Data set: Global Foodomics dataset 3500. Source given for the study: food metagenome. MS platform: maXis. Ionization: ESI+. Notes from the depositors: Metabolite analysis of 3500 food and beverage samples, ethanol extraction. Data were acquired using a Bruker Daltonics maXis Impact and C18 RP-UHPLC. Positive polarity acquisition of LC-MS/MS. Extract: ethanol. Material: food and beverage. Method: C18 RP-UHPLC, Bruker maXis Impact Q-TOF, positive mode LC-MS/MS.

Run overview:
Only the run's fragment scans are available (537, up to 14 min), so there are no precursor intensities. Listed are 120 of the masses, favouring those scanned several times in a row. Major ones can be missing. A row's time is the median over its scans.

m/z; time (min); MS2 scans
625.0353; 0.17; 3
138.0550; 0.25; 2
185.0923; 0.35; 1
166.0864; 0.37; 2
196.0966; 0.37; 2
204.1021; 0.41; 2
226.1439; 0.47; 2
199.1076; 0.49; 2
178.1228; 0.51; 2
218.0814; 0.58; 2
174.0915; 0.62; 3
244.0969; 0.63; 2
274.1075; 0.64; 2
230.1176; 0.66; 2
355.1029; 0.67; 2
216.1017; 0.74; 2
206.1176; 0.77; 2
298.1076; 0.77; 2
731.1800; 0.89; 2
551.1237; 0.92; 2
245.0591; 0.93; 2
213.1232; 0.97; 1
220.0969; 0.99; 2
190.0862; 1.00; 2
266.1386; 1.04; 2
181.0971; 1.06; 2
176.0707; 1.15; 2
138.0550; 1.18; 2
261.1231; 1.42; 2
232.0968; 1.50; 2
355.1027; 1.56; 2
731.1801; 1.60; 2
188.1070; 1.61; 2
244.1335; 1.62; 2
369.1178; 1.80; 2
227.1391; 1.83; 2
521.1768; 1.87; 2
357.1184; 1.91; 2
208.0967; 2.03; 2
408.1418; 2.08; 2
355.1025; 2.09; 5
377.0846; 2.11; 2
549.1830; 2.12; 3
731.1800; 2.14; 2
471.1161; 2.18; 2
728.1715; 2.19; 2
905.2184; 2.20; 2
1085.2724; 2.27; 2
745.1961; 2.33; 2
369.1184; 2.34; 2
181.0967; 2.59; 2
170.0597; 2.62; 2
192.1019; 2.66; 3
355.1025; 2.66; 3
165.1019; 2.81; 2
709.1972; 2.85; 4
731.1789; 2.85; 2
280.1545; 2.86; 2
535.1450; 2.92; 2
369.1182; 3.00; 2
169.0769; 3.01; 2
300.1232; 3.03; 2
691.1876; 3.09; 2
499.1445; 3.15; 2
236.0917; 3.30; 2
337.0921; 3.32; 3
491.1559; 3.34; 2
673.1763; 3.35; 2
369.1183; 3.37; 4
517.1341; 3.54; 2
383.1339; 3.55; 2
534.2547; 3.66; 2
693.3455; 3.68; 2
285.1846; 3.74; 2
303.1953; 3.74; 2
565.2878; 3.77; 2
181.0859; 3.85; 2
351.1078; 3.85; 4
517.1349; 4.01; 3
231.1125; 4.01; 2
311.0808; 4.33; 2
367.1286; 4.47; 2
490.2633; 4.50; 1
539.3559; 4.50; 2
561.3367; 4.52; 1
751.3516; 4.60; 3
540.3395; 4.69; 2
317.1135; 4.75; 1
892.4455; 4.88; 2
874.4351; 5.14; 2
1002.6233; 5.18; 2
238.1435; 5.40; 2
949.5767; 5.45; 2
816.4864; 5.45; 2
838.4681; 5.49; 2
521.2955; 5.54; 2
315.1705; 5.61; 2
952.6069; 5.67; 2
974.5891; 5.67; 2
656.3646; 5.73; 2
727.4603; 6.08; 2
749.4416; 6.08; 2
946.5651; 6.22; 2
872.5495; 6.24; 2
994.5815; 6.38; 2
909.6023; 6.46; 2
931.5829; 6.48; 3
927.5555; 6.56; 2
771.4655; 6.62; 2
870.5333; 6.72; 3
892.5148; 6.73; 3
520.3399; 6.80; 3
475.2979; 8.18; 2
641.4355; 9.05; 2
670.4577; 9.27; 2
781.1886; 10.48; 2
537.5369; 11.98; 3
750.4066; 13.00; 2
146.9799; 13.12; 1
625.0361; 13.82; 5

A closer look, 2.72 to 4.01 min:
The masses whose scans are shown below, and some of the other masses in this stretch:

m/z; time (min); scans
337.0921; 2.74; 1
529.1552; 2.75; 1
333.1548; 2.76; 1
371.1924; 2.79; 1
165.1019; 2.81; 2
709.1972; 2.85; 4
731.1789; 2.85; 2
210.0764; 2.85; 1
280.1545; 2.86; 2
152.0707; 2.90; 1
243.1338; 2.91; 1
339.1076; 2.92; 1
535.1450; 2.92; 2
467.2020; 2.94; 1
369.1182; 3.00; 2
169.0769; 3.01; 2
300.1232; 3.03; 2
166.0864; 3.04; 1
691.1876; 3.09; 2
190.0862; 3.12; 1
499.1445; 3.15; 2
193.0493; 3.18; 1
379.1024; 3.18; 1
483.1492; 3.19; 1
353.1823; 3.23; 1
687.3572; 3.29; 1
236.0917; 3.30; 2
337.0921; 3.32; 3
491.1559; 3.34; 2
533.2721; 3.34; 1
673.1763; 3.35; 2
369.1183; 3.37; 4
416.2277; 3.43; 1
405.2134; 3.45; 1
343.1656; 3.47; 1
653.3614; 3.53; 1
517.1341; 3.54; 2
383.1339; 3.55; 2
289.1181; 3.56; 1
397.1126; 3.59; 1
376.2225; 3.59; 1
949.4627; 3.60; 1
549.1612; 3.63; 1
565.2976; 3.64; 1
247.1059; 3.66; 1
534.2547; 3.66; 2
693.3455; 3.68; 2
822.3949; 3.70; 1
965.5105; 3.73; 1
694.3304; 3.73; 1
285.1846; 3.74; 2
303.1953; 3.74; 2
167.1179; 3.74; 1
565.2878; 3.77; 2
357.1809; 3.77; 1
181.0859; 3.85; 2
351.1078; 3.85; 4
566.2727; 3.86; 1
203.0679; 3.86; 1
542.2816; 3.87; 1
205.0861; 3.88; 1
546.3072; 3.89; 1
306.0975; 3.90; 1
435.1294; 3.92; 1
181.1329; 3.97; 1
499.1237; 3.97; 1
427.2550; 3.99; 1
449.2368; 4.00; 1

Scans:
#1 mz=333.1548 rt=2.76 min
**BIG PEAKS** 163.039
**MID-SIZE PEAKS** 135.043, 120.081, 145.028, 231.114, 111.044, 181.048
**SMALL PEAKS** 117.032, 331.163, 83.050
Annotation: Low-mass fragments fit 120.081 C8H10N+, 111.044 C6H7O2+.

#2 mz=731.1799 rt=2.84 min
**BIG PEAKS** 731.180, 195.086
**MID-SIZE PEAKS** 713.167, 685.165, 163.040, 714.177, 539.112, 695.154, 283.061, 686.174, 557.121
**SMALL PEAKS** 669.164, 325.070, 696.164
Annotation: Ion C32H36NaO18+, likely [M+Na]+ of C32H36O18; structure open.

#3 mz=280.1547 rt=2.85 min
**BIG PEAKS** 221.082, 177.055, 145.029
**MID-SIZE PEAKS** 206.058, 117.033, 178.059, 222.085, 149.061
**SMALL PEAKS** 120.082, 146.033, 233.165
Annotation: Likely Feruloylcholine, COc1cc(C=CC(=O)OCC[N+](C)(C)C)ccc1O (C15H22NO4, [M]+).
Peaks:
m/z 221.082 C12H13O4+ (*CCOC(=O)C=Cc1ccc(O)c(OC)c1)
m/z 206.058 C11H10O4+•
m/z 177.055 C10H9O3+ feruloyl acylium
m/z 145.029 C9H5O2+
m/z 120.082 C8H10N+
m/z 117.033 C8H5O+
Ranked candidates for C15H22NO4 [M]+:
Feruloylcholine, COc1cc(C=CC(=O)OCC[N+](C)(C)C)ccc1O, p=0.77
COc1ccc(C=CC(=O)OCC[N+](C)(C)C)cc1O, p=0.05
something else, p=0.18

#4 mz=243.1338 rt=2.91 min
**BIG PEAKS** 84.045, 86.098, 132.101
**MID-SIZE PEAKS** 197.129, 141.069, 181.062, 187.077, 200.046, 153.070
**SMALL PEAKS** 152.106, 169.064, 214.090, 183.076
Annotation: The ion is C11H19N2O4+. Likely class: Carboxylic acids and derivatives. A better scan would help confirm this.
Peaks:
m/z 197.129 C10H17N2O2+
m/z 132.101 C6H14NO2+
m/z 84.045 C4H6NO+
Ranked candidates for C11H18N2O4 [M+H]+:
Pyroglutamylleucine, CC(C)CC(NC(=O)C1CCC(=O)N1)C(=O)O, p=0.18
PyroglutamylIsoleucine, CCC(C)C(NC(=O)C1CCC(=O)N1)C(=O)O, p=0.05
something else, p=0.77

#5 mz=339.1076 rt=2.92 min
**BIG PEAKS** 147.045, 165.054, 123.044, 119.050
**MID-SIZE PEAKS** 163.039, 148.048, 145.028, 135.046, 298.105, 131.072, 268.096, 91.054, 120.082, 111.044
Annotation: Ion C16H19O8+, likely [M+H]+ of C16H18O8; structure open. A better scan would help confirm this.
Peaks:
m/z 165.054 C9H9O3+
m/z 163.039 C9H7O3+
m/z 147.045 C9H7O2+
m/z 145.028 C9H5O2+
m/z 123.044 C7H7O2+
m/z 119.050 C8H7O+
m/z 111.044 C6H7O2+
m/z 91.054 C7H7+

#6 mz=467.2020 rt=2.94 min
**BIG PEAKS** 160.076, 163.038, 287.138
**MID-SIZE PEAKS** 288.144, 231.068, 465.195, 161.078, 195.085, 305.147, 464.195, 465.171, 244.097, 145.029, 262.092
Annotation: Ion C22H31N2O9+, likely [M+H]+ of C22H30N2O9; structure open.
Peaks:
m/z 287.138 C16H19N2O3+
m/z 262.092 C10H16NO7+
m/z 244.097 C14H14NO3+
m/z 231.068 C16H9NO+•
m/z 163.038 C9H7O3+
m/z 160.076 C10H10NO+
m/z 145.029 C9H5O2+
Ranked candidates for C22H30N2O9 [M+H]+:
O=C(CCCCC(=O)OC1OC(CO)C(O)C(O)C1O)NCCc1c[nH]c2ccc(O)cc12 (in silico), p=0.14
O=C(O)CCCCC(=O)NCCc1c[nH]c2ccc(OC3OC(CO)C(O)C(O)C3O)cc12 (in silico), p=0.04
something else, p=0.82

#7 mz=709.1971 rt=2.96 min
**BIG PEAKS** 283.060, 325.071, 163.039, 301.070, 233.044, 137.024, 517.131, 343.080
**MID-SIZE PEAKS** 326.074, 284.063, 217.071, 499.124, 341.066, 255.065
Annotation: Comes out with scan 2, and the two masses fit one molecule, C32H36O18, as [M+Na]+ there and [M+H]+ here. The ion is then C32H37O18+.
Peaks:
m/z 499.124 C25H23O11+
m/z 343.080 C18H15O7+
m/z 341.066 C18H13O7+
m/z 325.071 C18H13O6+
m/z 301.070 C16H13O6+
m/z 283.060 C16H11O5+
m/z 255.065 C15H11O4+
m/z 233.044 C12H9O5+
m/z 217.071 C9H13O6+
m/z 163.039 C9H7O3+
m/z 137.024 C7H5O3+

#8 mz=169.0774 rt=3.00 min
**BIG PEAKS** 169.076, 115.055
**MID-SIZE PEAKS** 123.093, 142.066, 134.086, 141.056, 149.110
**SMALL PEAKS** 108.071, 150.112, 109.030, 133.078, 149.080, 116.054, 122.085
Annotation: Losses from the precursor: HCN to 142.066. Low-mass fragments fit 142.066 C10H8N+.

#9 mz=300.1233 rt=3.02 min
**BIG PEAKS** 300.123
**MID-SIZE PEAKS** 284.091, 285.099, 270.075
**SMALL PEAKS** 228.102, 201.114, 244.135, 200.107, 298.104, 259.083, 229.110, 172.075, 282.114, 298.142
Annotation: Ion C17H18NO4+, likely [M+H]+ of C17H17NO4; structure open.

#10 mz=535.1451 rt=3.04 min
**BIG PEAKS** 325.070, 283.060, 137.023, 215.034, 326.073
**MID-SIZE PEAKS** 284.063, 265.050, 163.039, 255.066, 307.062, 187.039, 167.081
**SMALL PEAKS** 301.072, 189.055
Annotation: Best ion formula, uncertain: C25H27O13+.
Peaks:
m/z 325.070 C18H13O6+
m/z 283.060 C16H11O5+
m/z 265.050 C16H9O4+
m/z 255.066 C15H11O4+
m/z 215.034 C12H7O4+
m/z 189.055 C11H9O3+
m/z 187.039 C11H7O3+
m/z 163.039 C9H7O3+
m/z 137.023 C7H5O3+

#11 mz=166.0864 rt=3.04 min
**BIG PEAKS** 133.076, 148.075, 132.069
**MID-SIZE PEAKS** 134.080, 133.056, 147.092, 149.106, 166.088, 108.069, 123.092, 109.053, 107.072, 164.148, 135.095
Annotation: Ion C9H12NO2+, likely [M+H]+ of C9H11NO2; structure open. Some main peaks are unassigned, so the spectrum may be mixed.

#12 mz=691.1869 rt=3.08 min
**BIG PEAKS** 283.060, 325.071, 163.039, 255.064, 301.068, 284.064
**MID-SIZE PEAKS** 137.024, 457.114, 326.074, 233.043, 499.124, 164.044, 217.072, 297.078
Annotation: Best ion formula, uncertain: C32H35O17+.
Peaks:
m/z 499.124 C25H23O11+
m/z 457.114 C23H21O10+
m/z 325.071 C18H13O6+
m/z 283.060 C16H11O5+
m/z 163.039 C9H7O3+
m/z 137.024 C7H5O3+

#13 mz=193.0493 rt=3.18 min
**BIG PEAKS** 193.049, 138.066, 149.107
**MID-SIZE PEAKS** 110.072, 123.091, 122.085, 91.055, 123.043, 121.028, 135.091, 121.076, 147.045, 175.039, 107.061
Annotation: Ion C10H9O4+, likely [M+H]+ of C10H8O4; structure open. Some main peaks are unassigned, so the spectrum may be mixed.

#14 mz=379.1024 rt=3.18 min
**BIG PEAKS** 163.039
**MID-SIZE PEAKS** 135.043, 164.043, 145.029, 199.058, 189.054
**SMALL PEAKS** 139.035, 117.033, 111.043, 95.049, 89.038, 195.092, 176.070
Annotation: The ion is C18H19O9+. A better scan would help confirm this.
Peaks:
m/z 189.054 C11H9O3+
m/z 163.039 C9H7O3+
m/z 145.029 C9H5O2+
m/z 117.033 C8H5O+
Ranked candidates for C18H20O10 [M+H-H2O]+:
CC(=O)OC1CC(O)(C(=O)O)CC(OC(=O)C=Cc2ccc(O)c(O)c2)C1O, p=0.21
CC(=O)OC1C(O)CC(O)(C(=O)O)CC1OC(=O)C=Cc1ccc(O)c(O)c1, p=0.18
something else, p=0.61

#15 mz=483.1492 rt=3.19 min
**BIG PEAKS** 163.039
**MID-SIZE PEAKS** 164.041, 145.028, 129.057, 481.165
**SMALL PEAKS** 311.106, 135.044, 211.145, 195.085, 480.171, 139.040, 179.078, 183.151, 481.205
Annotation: Best ion formula, uncertain: C22H27O12+. A better scan would help confirm this.
Peaks:
m/z 163.039 C9H7O3+
m/z 145.028 C9H5O2+
m/z 135.044 C8H7O2+

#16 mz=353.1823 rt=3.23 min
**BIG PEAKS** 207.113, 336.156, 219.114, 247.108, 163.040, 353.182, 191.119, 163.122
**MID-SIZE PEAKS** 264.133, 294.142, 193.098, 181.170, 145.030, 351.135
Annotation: Ranked ion formulas (unconfirmed): C16H25N4O5+, score 0.74. The first would be C16H24N4O5 as [M+H]+. If C16H25N4O5+: fragments: 336.156 C16H22N3O5+, 247.108 C13H15N2O3+, 219.114 C12H15N2O2+, 207.113 C11H15N2O2+, 193.098 C10H13N2O2+, 191.119 C11H15N2O+, 181.170 C11H21N2+, 163.040 C9H7O3+. Losses from the precursor: NH3 to 336.156.

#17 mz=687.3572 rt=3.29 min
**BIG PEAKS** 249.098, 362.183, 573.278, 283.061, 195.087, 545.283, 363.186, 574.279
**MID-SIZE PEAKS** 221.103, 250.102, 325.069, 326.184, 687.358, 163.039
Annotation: Ion C31H47N10O8+, likely [M+H]+ of C31H46N10O8; structure open. Likely class: Polypeptides.
Peaks:
m/z 687.358 precursor
m/z 573.278 C26H37N8O7+
m/z 545.283 C25H37N8O6+
m/z 326.184 C15H20N9+
m/z 249.098 C11H13N4O3+
m/z 221.103 C10H13N4O2+
m/z 163.039 C9H7O3+

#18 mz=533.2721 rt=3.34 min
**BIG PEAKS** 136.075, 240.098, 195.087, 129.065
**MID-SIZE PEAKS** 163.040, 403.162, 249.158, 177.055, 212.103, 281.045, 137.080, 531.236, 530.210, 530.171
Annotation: Best ion formula, uncertain: C25H37N6O7+.
Peaks:
m/z 403.162 C19H23N4O6+
m/z 249.158 C12H19N5O+•
m/z 240.098 C10H14N3O4+
m/z 212.103 C9H14N3O3+
m/z 177.055 C10H9O3+
m/z 163.040 C9H7O3+
m/z 136.075 C8H10NO+

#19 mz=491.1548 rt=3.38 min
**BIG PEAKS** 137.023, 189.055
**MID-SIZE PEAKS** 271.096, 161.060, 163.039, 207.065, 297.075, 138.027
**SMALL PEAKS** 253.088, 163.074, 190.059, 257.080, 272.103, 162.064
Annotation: Best ion formula, uncertain: C24H27O11+.
Peaks:
m/z 297.075 C17H13O5+
m/z 271.096 C16H15O4+
m/z 207.065 C11H11O4+
m/z 189.055 C11H9O3+
m/z 163.039 C9H7O3+
m/z 161.060 C10H9O2+
m/z 137.023 C7H5O3+

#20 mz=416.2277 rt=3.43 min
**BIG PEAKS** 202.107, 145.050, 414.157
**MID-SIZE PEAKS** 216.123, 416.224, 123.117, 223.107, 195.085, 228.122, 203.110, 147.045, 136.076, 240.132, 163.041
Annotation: Ion C20H34NO8+, likely [M+H]+ of C20H33NO8; structure open. A better scan would help confirm this.
Peaks:
m/z 416.224 precursor
m/z 216.123 C10H18NO4+
m/z 202.107 C9H16NO4+
m/z 147.045 C9H7O2+
m/z 145.050 C6H9O4+
m/z 136.076 C8H10NO+
m/z 123.117 C9H15+

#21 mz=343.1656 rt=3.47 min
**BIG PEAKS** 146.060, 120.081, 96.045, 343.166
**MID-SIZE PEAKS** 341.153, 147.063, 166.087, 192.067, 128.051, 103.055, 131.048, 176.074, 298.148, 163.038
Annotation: Low-mass fragments fit 166.087 C9H12NO2+, 120.081 C8H10N+, 96.045 C5H6NO+.

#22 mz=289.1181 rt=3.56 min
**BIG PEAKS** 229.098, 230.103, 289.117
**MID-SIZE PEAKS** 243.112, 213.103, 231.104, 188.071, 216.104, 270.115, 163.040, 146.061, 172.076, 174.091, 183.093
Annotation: Ion C15H17N2O4+, likely [M+H]+ of C15H16N2O4; structure open.
Peaks:
m/z 229.098 C13H13N2O2+
m/z 213.103 C13H13N2O+
m/z 188.071 C11H10NO2+
m/z 174.091 C11H12NO+
m/z 172.076 C11H10NO+
m/z 163.040 C9H7O3+
m/z 146.061 C9H8NO+

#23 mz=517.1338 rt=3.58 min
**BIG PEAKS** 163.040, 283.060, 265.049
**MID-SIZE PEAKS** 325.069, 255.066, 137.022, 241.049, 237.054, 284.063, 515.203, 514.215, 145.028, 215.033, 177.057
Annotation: Ion C25H25O12+, likely [M+H]+ of C25H24O12; structure open.
Peaks:
m/z 283.060 C16H11O5+
m/z 265.049 C16H9O4+
m/z 241.049 C14H9O4+
m/z 237.054 C15H9O3+
m/z 215.033 C12H7O4+
m/z 163.040 C9H7O3+
m/z 145.028 C9H5O2+
m/z 137.022 C7H5O3+
Ranked candidates for C25H24O12 [M+H]+:
O=C(C=Cc1ccc2c(c1)OC(=O)CC(c1ccc(O)c(O)c1)O2)OC1CC(O)(C(=O)O)CC(O)C1O (in silico), p=0.08
Cynarin, O=C(C=Cc1ccc(O)c(O)c1)OC1CC(OC(=O)C=Cc2ccc(O)c(O)c2)(C(=O)O)CC(O)C1O, p=0.07
3,4-di-O-caffeoylquinic acid, O=C(C=Cc1ccc(O)c(O)c1)OC1CC(O)(C(=O)O)CC(O)C1OC(=O)C=Cc1ccc(O)c(O)c1, p=0.06
Isochlorogenic acid A, O=C(C=Cc1ccc(O)c(O)c1)OC1CC(O)(C(=O)O)CC(OC(=O)C=Cc2ccc(O)c(O)c2)C1O, p=0.05
something else, p=0.74

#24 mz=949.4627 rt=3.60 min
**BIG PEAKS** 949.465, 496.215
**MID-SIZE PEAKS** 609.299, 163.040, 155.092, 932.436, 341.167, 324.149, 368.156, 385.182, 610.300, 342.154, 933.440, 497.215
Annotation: Losses from the precursor: NH3 to 932.436.

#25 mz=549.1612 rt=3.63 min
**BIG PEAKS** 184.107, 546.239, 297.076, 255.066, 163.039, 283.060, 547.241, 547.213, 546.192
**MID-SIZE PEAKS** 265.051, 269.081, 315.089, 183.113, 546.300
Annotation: Not annotated.

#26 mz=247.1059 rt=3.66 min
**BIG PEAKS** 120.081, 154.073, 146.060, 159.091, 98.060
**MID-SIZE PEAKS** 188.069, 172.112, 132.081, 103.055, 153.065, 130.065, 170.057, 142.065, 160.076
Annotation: Low-mass fragments fit 172.112 C12H14N+, 159.091 C10H11N2+, 132.081 C9H10N+, 130.065 C9H8N+, 120.081 C8H10N+, 103.055 C8H7+, 98.060 C5H8NO+.

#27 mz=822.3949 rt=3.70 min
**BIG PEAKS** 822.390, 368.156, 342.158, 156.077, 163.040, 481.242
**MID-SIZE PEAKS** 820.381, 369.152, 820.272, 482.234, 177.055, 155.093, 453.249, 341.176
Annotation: Low-mass fragments fit 156.077 C6H10N3O2+, 155.093 C6H11N4O+.

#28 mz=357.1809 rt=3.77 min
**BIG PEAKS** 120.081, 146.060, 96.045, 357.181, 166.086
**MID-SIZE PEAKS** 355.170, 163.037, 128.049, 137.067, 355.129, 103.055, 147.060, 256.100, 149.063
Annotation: Ion C20H25N2O4+, likely [M+H]+ of C20H24N2O4; structure open.
Peaks:
m/z 357.181 precursor
m/z 166.086 C9H12NO2+
m/z 146.060 C9H8NO+
m/z 128.049 C9H6N+
m/z 120.081 C8H10N+
m/z 103.055 C8H7+
m/z 96.045 C5H6NO+

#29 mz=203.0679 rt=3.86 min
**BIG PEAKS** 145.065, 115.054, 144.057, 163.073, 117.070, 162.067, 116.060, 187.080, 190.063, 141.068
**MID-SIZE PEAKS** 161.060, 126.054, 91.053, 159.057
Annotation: Ion C10H12NaO3+, likely [M+Na]+ of C10H12O3; structure open. Another ion of the same compound would help confirm this.
Peaks:
m/z 162.067 C10H10O2+•
m/z 161.060 C10H9O2+
m/z 145.065 C10H9O+
m/z 144.057 C10H8O+•
m/z 117.070 C9H9+
m/z 115.054 C9H7+

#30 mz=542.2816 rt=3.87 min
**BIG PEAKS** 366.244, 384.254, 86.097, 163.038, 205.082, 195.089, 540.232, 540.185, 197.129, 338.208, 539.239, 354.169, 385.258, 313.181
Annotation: Ion C24H40N5O9+, likely [M+H]+ of C24H39N5O9; structure open. A better scan would help confirm this.
Peaks:
m/z 354.169 C21H24NO4+
m/z 338.208 C17H28N3O4+
m/z 313.181 C20H25O3+
m/z 205.082 C7H13N2O5+
m/z 197.129 C10H17N2O2+
m/z 195.089 C10H13NO3+•
m/z 163.038 C9H7O3+
m/z 86.097 C5H12N+

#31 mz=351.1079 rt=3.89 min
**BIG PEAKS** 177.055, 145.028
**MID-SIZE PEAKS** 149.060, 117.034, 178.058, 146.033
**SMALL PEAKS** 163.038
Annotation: The ion is C17H19O8+.
Peaks:
m/z 177.055 C10H9O3+
m/z 149.060 C9H9O2+
m/z 145.028 C9H5O2+
m/z 117.034 C8H5O+

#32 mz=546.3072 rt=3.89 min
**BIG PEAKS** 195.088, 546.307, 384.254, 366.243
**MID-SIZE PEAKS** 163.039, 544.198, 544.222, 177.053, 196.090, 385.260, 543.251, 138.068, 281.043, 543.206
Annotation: Losses from the precursor: C6H10O5 to 384.254, C6H12O6 to 366.243.

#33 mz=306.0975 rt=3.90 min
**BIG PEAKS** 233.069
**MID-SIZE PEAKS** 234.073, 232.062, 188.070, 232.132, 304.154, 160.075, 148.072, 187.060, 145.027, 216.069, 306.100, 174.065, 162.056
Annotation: Best ion formula, uncertain: C15H16NO6+.
Peaks:
m/z 306.100 precursor
m/z 233.069 C12H11NO4+•
m/z 188.070 C11H10NO2+
m/z 187.060 C8H11O5+
m/z 160.075 C10H10NO+
Ranked candidates for C15H15NO6 [M+H]+:
CCC(=O)Oc1ccc(CC(=NO)c2ccc(O)cc2O)o1, p=0.14
CCC(=O)Oc1ccc(C=C(NO)c2ccc(O)cc2O)o1, p=0.09
something else, p=0.77

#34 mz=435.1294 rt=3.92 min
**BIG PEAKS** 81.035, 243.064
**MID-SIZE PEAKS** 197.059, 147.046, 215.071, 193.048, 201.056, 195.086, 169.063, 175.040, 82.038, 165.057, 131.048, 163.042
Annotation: Best ion formula, uncertain: C21H23O10+. A better scan would help confirm this.

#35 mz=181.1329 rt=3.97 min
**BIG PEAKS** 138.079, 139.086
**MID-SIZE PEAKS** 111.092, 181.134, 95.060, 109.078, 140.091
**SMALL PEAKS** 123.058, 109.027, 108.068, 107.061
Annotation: Losses from the precursor: C3H6 to 139.086. Low-mass fragments fit 95.060 C5H7N2+.

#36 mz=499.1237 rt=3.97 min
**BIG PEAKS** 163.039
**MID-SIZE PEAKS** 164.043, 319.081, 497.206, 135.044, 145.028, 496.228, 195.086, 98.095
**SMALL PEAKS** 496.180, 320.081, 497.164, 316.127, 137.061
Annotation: Ion C25H23O11+, likely [M+H]+ of C25H22O11; structure open.
Peaks:
m/z 319.081 C16H15O7+
m/z 163.039 C9H7O3+
m/z 145.028 C9H5O2+
m/z 135.044 C8H7O2+
Ranked candidates:
Isochlorogenic acid A, O=C(C=Cc1ccc(O)c(O)c1)OC1CC(O)(C(=O)O)CC(OC(=O)C=Cc2ccc(O)c(O)c2)C1O as [M+H-H2O]+, p=0.17
3,4-Dicaffeoyl-1,5-quinolactone, O=C(C=Cc1ccc(O)c(O)c1)OC1CC2(O)CC(OC2=O)C1OC(=O)C=Cc1ccc(O)c(O)c1 as [M+H]+, p=0.10
Cynarin, O=C(C=Cc1ccc(O)c(O)c1)OC1CC(OC(=O)C=Cc2ccc(O)c(O)c2)(C(=O)O)CC(O)C1O as [M+H-H2O]+, p=0.08
O=C(C=Cc1ccc(O)c(O)c1)OC1CCC(OC(=O)C=Cc2ccc(O)c(O)c2)(C(=O)O)C(O)C1O as [M+H-H2O]+, p=0.07
3,4-di-O-caffeoylquinic acid, O=C(C=Cc1ccc(O)c(O)c1)OC1CC(O)(C(=O)O)CC(O)C1OC(=O)C=Cc1ccc(O)c(O)c1 as [M+H-H2O]+, p=0.05
something else, p=0.53

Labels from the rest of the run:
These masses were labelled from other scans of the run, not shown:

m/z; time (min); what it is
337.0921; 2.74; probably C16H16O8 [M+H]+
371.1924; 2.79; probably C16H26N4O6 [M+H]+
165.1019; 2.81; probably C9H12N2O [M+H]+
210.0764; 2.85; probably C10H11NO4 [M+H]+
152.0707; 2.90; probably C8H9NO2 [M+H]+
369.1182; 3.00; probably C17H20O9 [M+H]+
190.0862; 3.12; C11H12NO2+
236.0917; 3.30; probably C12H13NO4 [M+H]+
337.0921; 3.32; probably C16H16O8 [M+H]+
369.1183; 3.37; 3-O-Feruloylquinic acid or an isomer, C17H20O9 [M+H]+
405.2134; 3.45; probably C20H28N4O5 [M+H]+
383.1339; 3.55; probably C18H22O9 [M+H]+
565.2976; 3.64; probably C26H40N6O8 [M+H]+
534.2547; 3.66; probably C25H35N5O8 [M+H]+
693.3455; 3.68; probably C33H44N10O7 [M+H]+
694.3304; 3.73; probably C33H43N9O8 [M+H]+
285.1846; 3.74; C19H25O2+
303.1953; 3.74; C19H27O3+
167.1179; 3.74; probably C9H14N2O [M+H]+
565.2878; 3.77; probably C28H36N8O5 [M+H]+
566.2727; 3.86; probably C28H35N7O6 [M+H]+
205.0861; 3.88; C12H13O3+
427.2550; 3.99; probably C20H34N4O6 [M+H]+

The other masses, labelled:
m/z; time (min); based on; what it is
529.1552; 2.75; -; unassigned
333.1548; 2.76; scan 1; unassigned
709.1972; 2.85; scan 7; probably C32H36O18 [M+H]+
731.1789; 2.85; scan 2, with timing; probably [M+Na]+ of the molecule that gives 709.1972 (C32H36O18)
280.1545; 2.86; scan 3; likely Feruloylcholine, C15H22NO4 [M]+
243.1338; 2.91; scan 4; probably C11H19N2O4+
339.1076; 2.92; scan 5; probably C16H18O8 [M+H]+
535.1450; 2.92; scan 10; tentatively C25H27O13+
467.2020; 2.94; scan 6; probably C22H30N2O9 [M+H]+
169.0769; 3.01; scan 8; unassigned
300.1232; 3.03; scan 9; probably C17H17NO4 [M+H]+
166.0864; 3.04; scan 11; probably C9H11NO2 [M+H]+ (the spectrum may be mixed)
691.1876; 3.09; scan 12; tentatively C32H35O17+
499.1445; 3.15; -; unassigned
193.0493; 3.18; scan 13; probably C10H8O4 [M+H]+ (the spectrum may be mixed)
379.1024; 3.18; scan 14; probably C18H19O9+
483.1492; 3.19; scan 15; tentatively C22H27O12+
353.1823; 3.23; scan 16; unassigned
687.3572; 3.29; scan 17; probably C31H46N10O8 [M+H]+
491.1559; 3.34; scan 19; tentatively C24H27O11+
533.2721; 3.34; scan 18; tentatively C25H37N6O7+
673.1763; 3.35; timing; probably [2M+H]+ of the molecule that gives 337.0921 (C16H16O8)
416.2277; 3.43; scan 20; probably C20H33NO8 [M+H]+
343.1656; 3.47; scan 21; unassigned
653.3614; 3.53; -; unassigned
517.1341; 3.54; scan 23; probably C25H24O12 [M+H]+
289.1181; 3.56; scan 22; probably C15H16N2O4 [M+H]+
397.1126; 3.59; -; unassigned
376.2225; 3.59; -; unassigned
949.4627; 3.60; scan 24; unassigned
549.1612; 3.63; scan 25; unassigned
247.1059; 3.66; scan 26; unassigned
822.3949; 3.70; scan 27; unassigned
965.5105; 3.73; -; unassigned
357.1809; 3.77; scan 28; probably C20H24N2O4 [M+H]+
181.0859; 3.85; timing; probably [M+H]+ of the molecule that gives 203.0679 (C10H12O3)
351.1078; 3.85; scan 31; C17H19O8+
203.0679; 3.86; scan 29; probably C10H12O3 [M+Na]+
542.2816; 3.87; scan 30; probably C24H39N5O9 [M+H]+
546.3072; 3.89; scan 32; unassigned
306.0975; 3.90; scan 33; tentatively C15H16NO6+
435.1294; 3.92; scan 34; tentatively C21H23O10+
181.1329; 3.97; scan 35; unassigned
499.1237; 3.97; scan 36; probably C25H22O11 [M+H]+
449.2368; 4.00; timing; probably [M+Na]+ of the molecule that gives 427.2550 (C20H34N4O6)

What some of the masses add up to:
- At 2.85 min, 2 masses probably come from one molecule, C32H36O18: 709.1972 [M+H]+ and 731.1789 [M+Na]+.
- At 3.32 min, 2 masses probably come from one molecule, C16H16O8: 337.0921 [M+H]+ and 673.1763 [2M+H]+.
- At 3.86 min, 2 masses probably come from one molecule, C10H12O3: 203.0679 [M+Na]+ and 181.0859 [M+H]+.
- At 3.99 min, 2 masses probably come from one molecule, C20H34N4O6: 427.2550 [M+H]+ and 449.2368 [M+Na]+.